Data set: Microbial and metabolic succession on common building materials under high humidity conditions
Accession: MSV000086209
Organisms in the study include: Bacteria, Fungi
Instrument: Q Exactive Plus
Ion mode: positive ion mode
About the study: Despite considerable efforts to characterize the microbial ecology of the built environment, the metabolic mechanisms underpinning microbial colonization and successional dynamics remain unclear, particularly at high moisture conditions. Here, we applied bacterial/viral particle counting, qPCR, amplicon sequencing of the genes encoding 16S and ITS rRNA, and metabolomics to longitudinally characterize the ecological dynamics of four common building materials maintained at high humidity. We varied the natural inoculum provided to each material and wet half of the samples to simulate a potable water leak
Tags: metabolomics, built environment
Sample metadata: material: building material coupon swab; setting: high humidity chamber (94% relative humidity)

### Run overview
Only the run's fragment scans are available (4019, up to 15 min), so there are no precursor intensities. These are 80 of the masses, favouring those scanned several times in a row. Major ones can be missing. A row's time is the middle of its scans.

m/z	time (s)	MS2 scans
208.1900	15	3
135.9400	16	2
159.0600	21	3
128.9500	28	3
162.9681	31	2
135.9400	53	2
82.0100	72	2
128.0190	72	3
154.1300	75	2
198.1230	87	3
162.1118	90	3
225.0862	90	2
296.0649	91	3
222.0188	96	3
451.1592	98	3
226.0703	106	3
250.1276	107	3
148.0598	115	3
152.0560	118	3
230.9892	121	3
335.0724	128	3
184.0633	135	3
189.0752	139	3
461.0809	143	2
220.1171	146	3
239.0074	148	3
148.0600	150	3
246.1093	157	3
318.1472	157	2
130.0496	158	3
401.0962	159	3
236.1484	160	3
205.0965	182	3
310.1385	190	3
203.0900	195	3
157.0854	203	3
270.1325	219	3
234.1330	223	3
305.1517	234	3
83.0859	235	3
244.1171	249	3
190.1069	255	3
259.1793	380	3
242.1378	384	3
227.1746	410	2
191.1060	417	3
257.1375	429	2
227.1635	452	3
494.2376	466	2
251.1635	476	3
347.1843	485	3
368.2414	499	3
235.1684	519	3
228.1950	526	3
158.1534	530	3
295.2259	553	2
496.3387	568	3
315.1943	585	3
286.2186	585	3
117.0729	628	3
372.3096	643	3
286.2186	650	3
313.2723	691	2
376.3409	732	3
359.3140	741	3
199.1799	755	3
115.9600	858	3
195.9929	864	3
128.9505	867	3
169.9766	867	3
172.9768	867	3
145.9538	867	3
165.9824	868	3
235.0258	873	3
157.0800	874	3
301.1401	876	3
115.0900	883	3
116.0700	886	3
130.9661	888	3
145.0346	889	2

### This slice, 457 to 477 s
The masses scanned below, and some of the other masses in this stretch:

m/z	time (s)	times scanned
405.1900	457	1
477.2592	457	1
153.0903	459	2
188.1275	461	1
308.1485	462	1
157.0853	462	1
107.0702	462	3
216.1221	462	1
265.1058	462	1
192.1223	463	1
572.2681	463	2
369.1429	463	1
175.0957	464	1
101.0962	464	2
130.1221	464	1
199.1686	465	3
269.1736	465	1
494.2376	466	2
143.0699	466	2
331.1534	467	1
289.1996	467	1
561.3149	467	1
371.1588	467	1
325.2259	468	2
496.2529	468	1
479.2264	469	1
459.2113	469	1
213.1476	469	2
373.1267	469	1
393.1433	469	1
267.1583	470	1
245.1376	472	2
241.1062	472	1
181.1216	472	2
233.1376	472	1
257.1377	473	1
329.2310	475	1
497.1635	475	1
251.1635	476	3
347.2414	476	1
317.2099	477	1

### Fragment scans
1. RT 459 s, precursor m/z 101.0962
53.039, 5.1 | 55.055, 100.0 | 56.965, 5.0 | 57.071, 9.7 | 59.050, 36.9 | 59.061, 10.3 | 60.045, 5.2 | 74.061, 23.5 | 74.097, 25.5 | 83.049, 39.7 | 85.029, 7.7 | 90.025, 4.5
C6H13O+; most likely C6H12O as [M+H]+. No structure assigned. Estimated probability 0.73.
Candidates for C6H12O [M+H]+, with the chance of each:
  Methyl isobutyl ketone, CC(=O)CC(C)C 46%
  none of these 54%
Annotated peaks:
  53.039 C4H5+
  55.055 C4H7+ (C2H6O lost)
  57.071 C4H9+ (C2H4O lost)
  59.050 C3H7O+ (C3H6 lost)

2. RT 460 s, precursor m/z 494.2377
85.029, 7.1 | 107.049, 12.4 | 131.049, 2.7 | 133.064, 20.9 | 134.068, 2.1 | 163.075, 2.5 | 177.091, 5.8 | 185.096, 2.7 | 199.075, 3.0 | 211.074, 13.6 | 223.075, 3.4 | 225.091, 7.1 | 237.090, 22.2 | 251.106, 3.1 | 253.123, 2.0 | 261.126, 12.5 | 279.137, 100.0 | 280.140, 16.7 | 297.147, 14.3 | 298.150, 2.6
C25H36NO9+; most likely C25H32O9 as [M+NH4]+. No structure assigned.

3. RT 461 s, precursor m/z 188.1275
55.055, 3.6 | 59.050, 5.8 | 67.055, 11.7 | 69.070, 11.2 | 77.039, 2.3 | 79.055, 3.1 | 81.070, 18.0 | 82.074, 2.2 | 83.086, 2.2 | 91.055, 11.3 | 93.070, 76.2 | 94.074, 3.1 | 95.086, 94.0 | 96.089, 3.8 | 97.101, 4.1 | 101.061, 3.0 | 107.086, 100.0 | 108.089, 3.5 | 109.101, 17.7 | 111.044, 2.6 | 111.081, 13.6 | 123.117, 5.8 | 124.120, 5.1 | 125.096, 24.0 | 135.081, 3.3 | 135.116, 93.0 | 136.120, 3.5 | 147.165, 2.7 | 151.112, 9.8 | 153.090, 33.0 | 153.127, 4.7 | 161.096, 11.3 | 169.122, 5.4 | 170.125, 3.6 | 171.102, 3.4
C9H18NO3+; most likely C9H14O3 as [M+NH4]+. No structure assigned. Estimated probability 0.99.
Annotated peaks:
  59.050 C3H7O+
  67.055 C5H7+
  69.070 C5H9+
  81.070 C6H9+
  91.055 C7H7+
  93.070 C7H9+
  95.086 C7H11+ (C2H7NO3 lost)
  97.101 C7H13+ (C2H5NO3 lost)
  107.086 C8H11+
  109.101 C8H13+ (CH5NO3 lost)
  111.081 C7H11O+ (C2H7NO2 lost)
  125.096 C8H13O+ (CH5NO2 lost)
  153.090 C9H13O2+ (H2O + NH3 lost)

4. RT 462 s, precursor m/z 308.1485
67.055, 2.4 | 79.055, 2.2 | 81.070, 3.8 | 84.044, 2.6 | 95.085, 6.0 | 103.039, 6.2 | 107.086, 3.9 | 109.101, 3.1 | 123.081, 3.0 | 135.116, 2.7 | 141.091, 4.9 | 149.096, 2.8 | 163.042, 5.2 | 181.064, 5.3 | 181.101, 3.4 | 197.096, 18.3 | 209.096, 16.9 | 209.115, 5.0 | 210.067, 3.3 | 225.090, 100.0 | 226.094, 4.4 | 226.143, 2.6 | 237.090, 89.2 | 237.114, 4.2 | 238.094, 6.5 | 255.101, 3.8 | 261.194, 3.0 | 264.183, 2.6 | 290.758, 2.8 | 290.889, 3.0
C16H22NO5+; most likely C16H18O5 as [M+NH4]+. No structure assigned. Estimated probability 0.97.
Annotated peaks:
  95.085 C7H11+
  103.039 C4H7O3+
  141.091 C8H13O2+
  181.064 C13H9O+
  197.096 C14H13O+
  209.096 C15H13O+
  225.090 C15H13O2+
  237.090 C16H13O2+

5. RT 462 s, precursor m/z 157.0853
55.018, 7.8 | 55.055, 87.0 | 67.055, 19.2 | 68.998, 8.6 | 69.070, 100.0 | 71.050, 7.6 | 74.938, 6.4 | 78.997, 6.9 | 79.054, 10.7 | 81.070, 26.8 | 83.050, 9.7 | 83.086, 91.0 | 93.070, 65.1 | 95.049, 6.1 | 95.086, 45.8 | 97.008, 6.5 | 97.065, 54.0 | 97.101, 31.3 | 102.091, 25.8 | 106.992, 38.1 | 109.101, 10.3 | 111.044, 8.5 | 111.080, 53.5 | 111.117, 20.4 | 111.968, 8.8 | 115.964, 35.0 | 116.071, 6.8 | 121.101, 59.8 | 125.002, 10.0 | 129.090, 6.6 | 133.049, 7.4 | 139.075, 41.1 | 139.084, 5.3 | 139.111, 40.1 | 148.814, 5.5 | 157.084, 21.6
The ion is C8H13O3+. Estimated probability 1.00.
Annotated peaks:
  55.018 C3H3O+
  55.055 C4H7+
  67.055 C5H7+ (C3H6O3 lost)
  68.998 C3HO2+ (C5H12O lost)
  69.070 C5H9+ (C3H4O3 lost)
  71.050 C4H7O+ (C4H6O2 lost)
  79.054 C6H7+ (C2H6O3 lost)
  81.070 C6H9+ (C2H4O3 lost)
  83.050 C5H7O+ (C3H6O2 lost)
  83.086 C6H11+ (C2H2O3 lost)
  93.070 C7H9+ (CH2O2 + H2O lost)
  95.049 C6H7O+ (C2H6O2 lost)
  95.086 C7H11+ (CH2O3 lost)
  97.065 C6H9O+ (C2H4O2 lost)
  111.044 C6H7O2+ (C2H6O lost)
  111.080 C7H11O+ (CH2O2 lost)
  129.090 C7H13O2+ (CO lost)
  139.075 C8H11O2+ (H2O lost)
  157.084 C8H13O3+ (precursor)

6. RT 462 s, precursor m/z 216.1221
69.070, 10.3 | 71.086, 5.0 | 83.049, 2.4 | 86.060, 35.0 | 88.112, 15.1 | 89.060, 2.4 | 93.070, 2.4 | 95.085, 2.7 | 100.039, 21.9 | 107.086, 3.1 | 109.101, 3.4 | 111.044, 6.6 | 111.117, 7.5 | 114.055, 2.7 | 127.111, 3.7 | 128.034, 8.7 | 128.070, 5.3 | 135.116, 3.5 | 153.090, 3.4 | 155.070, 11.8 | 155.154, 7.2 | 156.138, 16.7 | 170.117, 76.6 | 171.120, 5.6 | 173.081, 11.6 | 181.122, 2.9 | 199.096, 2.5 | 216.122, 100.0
C10H18NO4+; most likely C10H17NO4 as [M+H]+. No structure assigned. Estimated probability 0.83.
Annotated peaks:
  69.070 C5H9+
  71.086 C5H11+
  86.060 C4H8NO+
  88.112 C5H14N+
  100.039 C4H6NO2+
  107.086 C8H11+
  109.101 C8H13+
  111.044 C6H7O2+
  111.117 C8H15+
  127.111 C8H15O+ (C2H3NO3 lost)
  128.034 C5H6NO3+ (C5H12O lost)
  128.070 C6H10NO2+ (C4H8O2 lost)
  153.090 C9H13O2+ (CH5NO2 lost)
  155.070 C8H11O3+ (C2H7NO lost)
  170.117 C9H16NO2+ (CH2O2 lost)
  173.081 C8H13O4+ (C2H5N lost)
  216.122 C10H18NO4+ (precursor)

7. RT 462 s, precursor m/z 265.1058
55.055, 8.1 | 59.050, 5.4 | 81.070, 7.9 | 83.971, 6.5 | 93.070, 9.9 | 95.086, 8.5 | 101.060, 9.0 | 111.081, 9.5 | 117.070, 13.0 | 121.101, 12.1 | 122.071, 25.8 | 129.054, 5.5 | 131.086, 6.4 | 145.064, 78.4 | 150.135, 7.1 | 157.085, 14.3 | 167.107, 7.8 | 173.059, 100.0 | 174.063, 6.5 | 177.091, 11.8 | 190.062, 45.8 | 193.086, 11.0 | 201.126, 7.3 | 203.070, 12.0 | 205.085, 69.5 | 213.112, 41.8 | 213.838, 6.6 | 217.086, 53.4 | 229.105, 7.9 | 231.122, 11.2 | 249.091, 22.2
The ion is C14H17O5+. Estimated probability 0.99.
Annotated peaks:
  55.055 C4H7+
  59.050 C3H7O+
  81.070 C6H9+
  93.070 C7H9+
  95.086 C7H11+
  101.060 C5H9O2+
  111.081 C7H11O+
  117.070 C9H9+
  121.101 C9H13+
  129.054 C6H9O3+
  131.086 C10H11+
  145.064 C10H9O+
  157.085 C8H13O3+
  167.107 C10H15O2+ (C4H2O3 lost)
  173.059 C11H9O2+ (C3H8O3 lost)
  177.091 C11H13O2+ (C3H4O3 lost)
  190.062 C11H10O3+•
  193.086 C11H13O3+ (C3H4O2 lost)
  203.070 C12H11O3+ (C2H6O2 lost)
  205.085 C12H13O3+ (C2H4O2 lost)
  217.086 C13H13O3+ (CH4O2 lost)

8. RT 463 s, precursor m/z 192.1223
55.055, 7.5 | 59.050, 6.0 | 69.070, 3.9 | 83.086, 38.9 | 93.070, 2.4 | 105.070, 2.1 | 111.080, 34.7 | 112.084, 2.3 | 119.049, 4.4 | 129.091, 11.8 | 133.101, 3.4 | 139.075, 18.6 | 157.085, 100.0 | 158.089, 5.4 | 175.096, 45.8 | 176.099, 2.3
Level 3: related to the [M+NH4]+ ion of gamma-Octanolactone, CCCCC1CCC(=O)O1, with +O2 (+31.9898 Da). Ion C8H18NO4+, neutral C8H14O4. Probably two more oxygens; the site is not known. The formula is firmer than the structure.
Annotated peaks:
  55.055 C4H7+
  69.070 C5H9+
  83.086 C6H11+
  129.091 C7H13O2+ (CH5NO2 lost)
  139.075 C8H11O2+ (2 H2O + NH3 lost)
  157.085 C8H13O3+ (H2O + NH3 lost)
  175.096 C8H15O4+ (NH3 lost)

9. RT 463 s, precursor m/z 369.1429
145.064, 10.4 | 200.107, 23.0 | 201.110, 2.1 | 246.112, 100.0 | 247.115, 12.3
The ion is C20H21N2O5+. Estimated probability 0.96.
Annotated peaks:
  145.064 C10H9O+
  200.107 C13H14NO+
  246.112 C14H16NO3+

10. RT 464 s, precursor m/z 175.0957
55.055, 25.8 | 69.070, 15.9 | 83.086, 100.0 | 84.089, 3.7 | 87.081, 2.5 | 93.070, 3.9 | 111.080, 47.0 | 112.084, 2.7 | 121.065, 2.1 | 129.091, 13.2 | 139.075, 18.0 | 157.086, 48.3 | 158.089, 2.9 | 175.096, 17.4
Appears at about the same time as scan 8, and the two masses fit one molecule, C8H14O4, as [M+NH4]+ there and [M+H]+ here. [M+H]+, C8H14O4, O=C(O)CCCCCCC(=O)O, Suberic acid [level 2].
Annotated peaks:
  55.055 C4H7+
  69.070 C5H9+
  83.086 C6H11+ (C2H4O4 lost)
  87.081 C5H11O+ (C3H4O3 lost)
  93.070 C7H9+
  111.080 C7H11O+ (CH2O2 + H2O lost)
  121.065 C8H9O+ (3 H2O lost)
  129.091 C7H13O2+ (CH2O2 lost)
  139.075 C8H11O2+ (2 H2O lost)
  157.086 C8H13O3+ (H2O lost)
  175.096 C8H15O4+ (precursor)

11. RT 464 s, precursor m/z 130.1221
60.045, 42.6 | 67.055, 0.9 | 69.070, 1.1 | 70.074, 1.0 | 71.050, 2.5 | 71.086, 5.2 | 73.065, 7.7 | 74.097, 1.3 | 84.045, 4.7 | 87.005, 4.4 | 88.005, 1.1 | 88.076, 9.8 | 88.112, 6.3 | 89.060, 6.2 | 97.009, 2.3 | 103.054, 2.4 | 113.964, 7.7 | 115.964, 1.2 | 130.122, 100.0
C7H16NO+; most likely C7H15NO as [M+H]+. No structure assigned. Estimated probability 0.87.
Candidates for C7H15NO [M+H]+, with the chance of each:
  N-pentylacetamide, CCCCCNC(C)=O 7%
  N-(3-Methylbutyl)acetamide, CC(=O)NCCC(C)C 4%
  none of these 89%
Annotated peaks:
  60.045 C2H6NO+ (C5H10 lost)
  71.050 C4H7O+ (C3H9N lost)
  71.086 C5H11+ (C2H5NO lost)
  73.065 C4H9O+ (C3H7N lost)
  88.076 C4H10NO+ (C3H6 lost)
  88.112 C5H14N+ (C2H2O lost)
  130.122 C7H16NO+ (precursor)

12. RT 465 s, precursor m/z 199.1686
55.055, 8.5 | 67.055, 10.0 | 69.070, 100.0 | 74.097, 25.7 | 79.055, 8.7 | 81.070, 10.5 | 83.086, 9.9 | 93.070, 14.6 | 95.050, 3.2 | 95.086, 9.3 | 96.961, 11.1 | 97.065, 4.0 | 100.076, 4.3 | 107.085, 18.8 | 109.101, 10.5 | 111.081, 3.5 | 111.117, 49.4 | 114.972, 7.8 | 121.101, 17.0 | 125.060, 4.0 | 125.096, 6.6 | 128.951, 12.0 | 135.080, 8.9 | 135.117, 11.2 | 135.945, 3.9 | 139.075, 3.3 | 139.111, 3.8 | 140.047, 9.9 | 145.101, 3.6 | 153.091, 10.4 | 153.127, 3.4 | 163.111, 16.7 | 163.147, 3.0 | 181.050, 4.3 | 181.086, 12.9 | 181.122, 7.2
C12H23O2+; most likely C12H22O2 as [M+H]+. No structure assigned. Estimated probability 0.85.
Annotated peaks:
  55.055 C4H7+
  67.055 C5H7+
  69.070 C5H9+
  79.055 C6H7+
  81.070 C6H9+
  83.086 C6H11+
  93.070 C7H9+
  95.086 C7H11+
  107.085 C8H11+
  109.101 C8H13+ (C4H10O2 lost)
  111.117 C8H15+ (C4H8O2 lost)
  121.101 C9H13+
  125.096 C8H13O+ (C4H10O lost)
  135.117 C10H15+

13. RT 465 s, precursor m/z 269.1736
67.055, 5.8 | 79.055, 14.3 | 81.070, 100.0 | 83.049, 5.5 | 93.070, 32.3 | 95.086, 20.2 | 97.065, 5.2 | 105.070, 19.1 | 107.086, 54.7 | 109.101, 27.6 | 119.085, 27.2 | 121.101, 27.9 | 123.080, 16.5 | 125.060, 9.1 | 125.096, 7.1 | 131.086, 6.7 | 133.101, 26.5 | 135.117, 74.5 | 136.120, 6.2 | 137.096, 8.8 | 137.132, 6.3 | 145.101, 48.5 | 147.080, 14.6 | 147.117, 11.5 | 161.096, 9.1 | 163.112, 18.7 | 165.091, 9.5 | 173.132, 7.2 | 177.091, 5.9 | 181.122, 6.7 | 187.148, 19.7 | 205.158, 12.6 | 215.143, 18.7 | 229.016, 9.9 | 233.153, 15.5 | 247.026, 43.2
C15H25O4+; most likely C15H24O4 as [M+H]+. No structure assigned. Estimated probability 0.85.
Annotated peaks:
  67.055 C5H7+
  79.055 C6H7+
  81.070 C6H9+
  83.049 C5H7O+
  93.070 C7H9+
  95.086 C7H11+
  97.065 C6H9O+
  105.070 C8H9+
  107.086 C8H11+
  109.101 C8H13+
  119.085 C9H11+
  121.101 C9H13+
  123.080 C8H11O+
  125.060 C7H9O2+
  125.096 C8H13O+
  131.086 C10H11+
  133.101 C10H13+
  135.117 C10H15+
  137.096 C9H13O+
  137.132 C10H17+
  145.101 C11H13+
  147.080 C10H11O+
  147.117 C11H15+
  163.112 C11H15O+
  165.091 C10H13O2+
  173.132 C13H17+
  181.122 C11H17O2+ (C4H8O2 lost)
  187.148 C14H19+
  205.158 C14H21O+ (CH2O2 + H2O lost)
  215.143 C15H19O+ (3 H2O lost)
  233.153 C15H21O2+ (2 H2O lost)

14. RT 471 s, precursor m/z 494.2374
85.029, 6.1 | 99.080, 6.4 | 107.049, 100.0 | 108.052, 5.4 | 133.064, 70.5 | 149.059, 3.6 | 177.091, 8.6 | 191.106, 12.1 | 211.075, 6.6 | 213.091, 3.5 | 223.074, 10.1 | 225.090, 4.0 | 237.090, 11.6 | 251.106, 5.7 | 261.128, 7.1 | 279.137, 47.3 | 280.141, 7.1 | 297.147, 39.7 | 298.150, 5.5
C25H36NO9+; most likely C25H32O9 as [M+NH4]+. No structure assigned. Estimated probability 0.99.
Annotated peaks:
  85.029 C4H5O2+
  99.080 C6H11O+
  107.049 C7H7O+
  133.064 C9H9O+
  177.091 C11H13O2+
  191.106 C12H15O2+
  211.075 C14H11O2+
  223.074 C15H11O2+
  225.090 C15H13O2+
  237.090 C16H13O2+
  251.106 C17H15O2+
  261.128 C19H17O+
  297.147 C19H21O3+

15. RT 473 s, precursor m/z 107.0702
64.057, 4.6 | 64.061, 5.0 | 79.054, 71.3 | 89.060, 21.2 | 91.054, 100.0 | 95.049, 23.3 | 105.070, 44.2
The ion is C4H11O3+. This scan alone may not settle the call. Much of the strong signal is not assigned to this ion.

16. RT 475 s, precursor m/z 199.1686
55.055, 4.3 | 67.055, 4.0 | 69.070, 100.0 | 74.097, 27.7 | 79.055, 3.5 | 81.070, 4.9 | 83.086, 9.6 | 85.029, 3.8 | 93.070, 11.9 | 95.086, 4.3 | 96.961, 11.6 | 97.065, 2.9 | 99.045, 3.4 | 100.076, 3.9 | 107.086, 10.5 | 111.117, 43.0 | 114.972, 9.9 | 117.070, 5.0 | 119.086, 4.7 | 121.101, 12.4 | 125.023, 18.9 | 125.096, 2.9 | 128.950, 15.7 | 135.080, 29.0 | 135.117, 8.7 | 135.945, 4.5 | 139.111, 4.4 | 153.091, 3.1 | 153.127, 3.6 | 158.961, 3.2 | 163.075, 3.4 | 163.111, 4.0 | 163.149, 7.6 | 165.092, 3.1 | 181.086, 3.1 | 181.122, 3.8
C12H23O2+; most likely C12H22O2 as [M+H]+. No structure assigned. Estimated probability 0.85.
Annotated peaks:
  55.055 C4H7+
  67.055 C5H7+
  69.070 C5H9+
  81.070 C6H9+
  83.086 C6H11+
  93.070 C7H9+
  95.086 C7H11+
  107.086 C8H11+
  111.117 C8H15+ (C4H8O2 lost)
  119.086 C9H11+
  121.101 C9H13+
  135.117 C10H15+
  139.111 C9H15O+ (C3H8O lost)
  163.149 C12H19+ (2 H2O lost)

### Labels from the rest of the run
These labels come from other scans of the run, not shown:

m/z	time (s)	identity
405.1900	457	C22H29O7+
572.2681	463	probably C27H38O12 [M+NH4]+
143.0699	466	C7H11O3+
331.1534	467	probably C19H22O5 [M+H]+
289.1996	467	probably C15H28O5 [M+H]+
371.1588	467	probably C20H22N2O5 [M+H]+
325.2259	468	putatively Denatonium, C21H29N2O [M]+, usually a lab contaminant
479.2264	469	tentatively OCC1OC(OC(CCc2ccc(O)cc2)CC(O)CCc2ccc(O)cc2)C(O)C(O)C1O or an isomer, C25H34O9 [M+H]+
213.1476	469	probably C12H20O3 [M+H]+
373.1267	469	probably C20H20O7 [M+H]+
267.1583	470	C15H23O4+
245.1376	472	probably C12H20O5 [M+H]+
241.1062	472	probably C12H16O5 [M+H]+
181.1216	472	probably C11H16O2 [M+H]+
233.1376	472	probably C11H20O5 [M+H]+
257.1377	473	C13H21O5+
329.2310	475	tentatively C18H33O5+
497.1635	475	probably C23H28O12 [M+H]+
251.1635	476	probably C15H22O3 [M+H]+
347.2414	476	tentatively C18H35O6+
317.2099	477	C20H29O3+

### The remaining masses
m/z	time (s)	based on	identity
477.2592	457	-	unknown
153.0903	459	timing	probably [M+H-H2O]+ of the molecule that gives 188.1275 (C9H14O3)
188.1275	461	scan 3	probably C9H14O3 [M+NH4]+
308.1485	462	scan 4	probably C16H18O5 [M+NH4]+
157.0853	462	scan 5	C8H13O3+
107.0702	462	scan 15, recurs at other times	probably C4H11O3+ (the spectrum may be mixed) (perhaps background, or a peak's tail)
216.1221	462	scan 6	probably C10H17NO4 [M+H]+
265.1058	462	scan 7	C14H17O5+
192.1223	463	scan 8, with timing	probably [M+NH4]+ of the molecule that gives 175.0957 (putatively Suberic acid)
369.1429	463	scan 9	C20H21N2O5+
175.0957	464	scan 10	putatively Suberic acid, C8H14O4 [M+H]+
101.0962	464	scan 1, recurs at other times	probably C6H12O [M+H]+ (perhaps background, or a peak's tail)
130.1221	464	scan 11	probably C7H15NO [M+H]+
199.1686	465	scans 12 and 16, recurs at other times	probably C12H22O2 [M+H]+ (perhaps background, or a peak's tail)
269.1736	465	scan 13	probably C15H24O4 [M+H]+
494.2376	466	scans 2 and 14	probably C25H32O9 [M+NH4]+
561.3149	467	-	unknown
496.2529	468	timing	probably [M+NH4]+ of the molecule that gives 479.2264 (C25H34O9)
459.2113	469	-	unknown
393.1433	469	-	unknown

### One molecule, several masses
- At 461 s, 2 masses probably come from one molecule, C9H14O3: 188.1275 [M+NH4]+ and 153.0903 [M+H-H2O]+.
- At 464 s, 2 masses probably come from one molecule, putatively Suberic acid (C8H14O4): 175.0957 [M+H]+ and 192.1223 [M+NH4]+.
- At 469 s, 2 masses probably come from one molecule, tentatively OCC1OC(OC(CCc2ccc(O)cc2)CC(O)CCc2ccc(O)cc2)C(O)C(O)C1O or an isomer (C25H34O9): 479.2264 [M+H]+ and 496.2529 [M+NH4]+.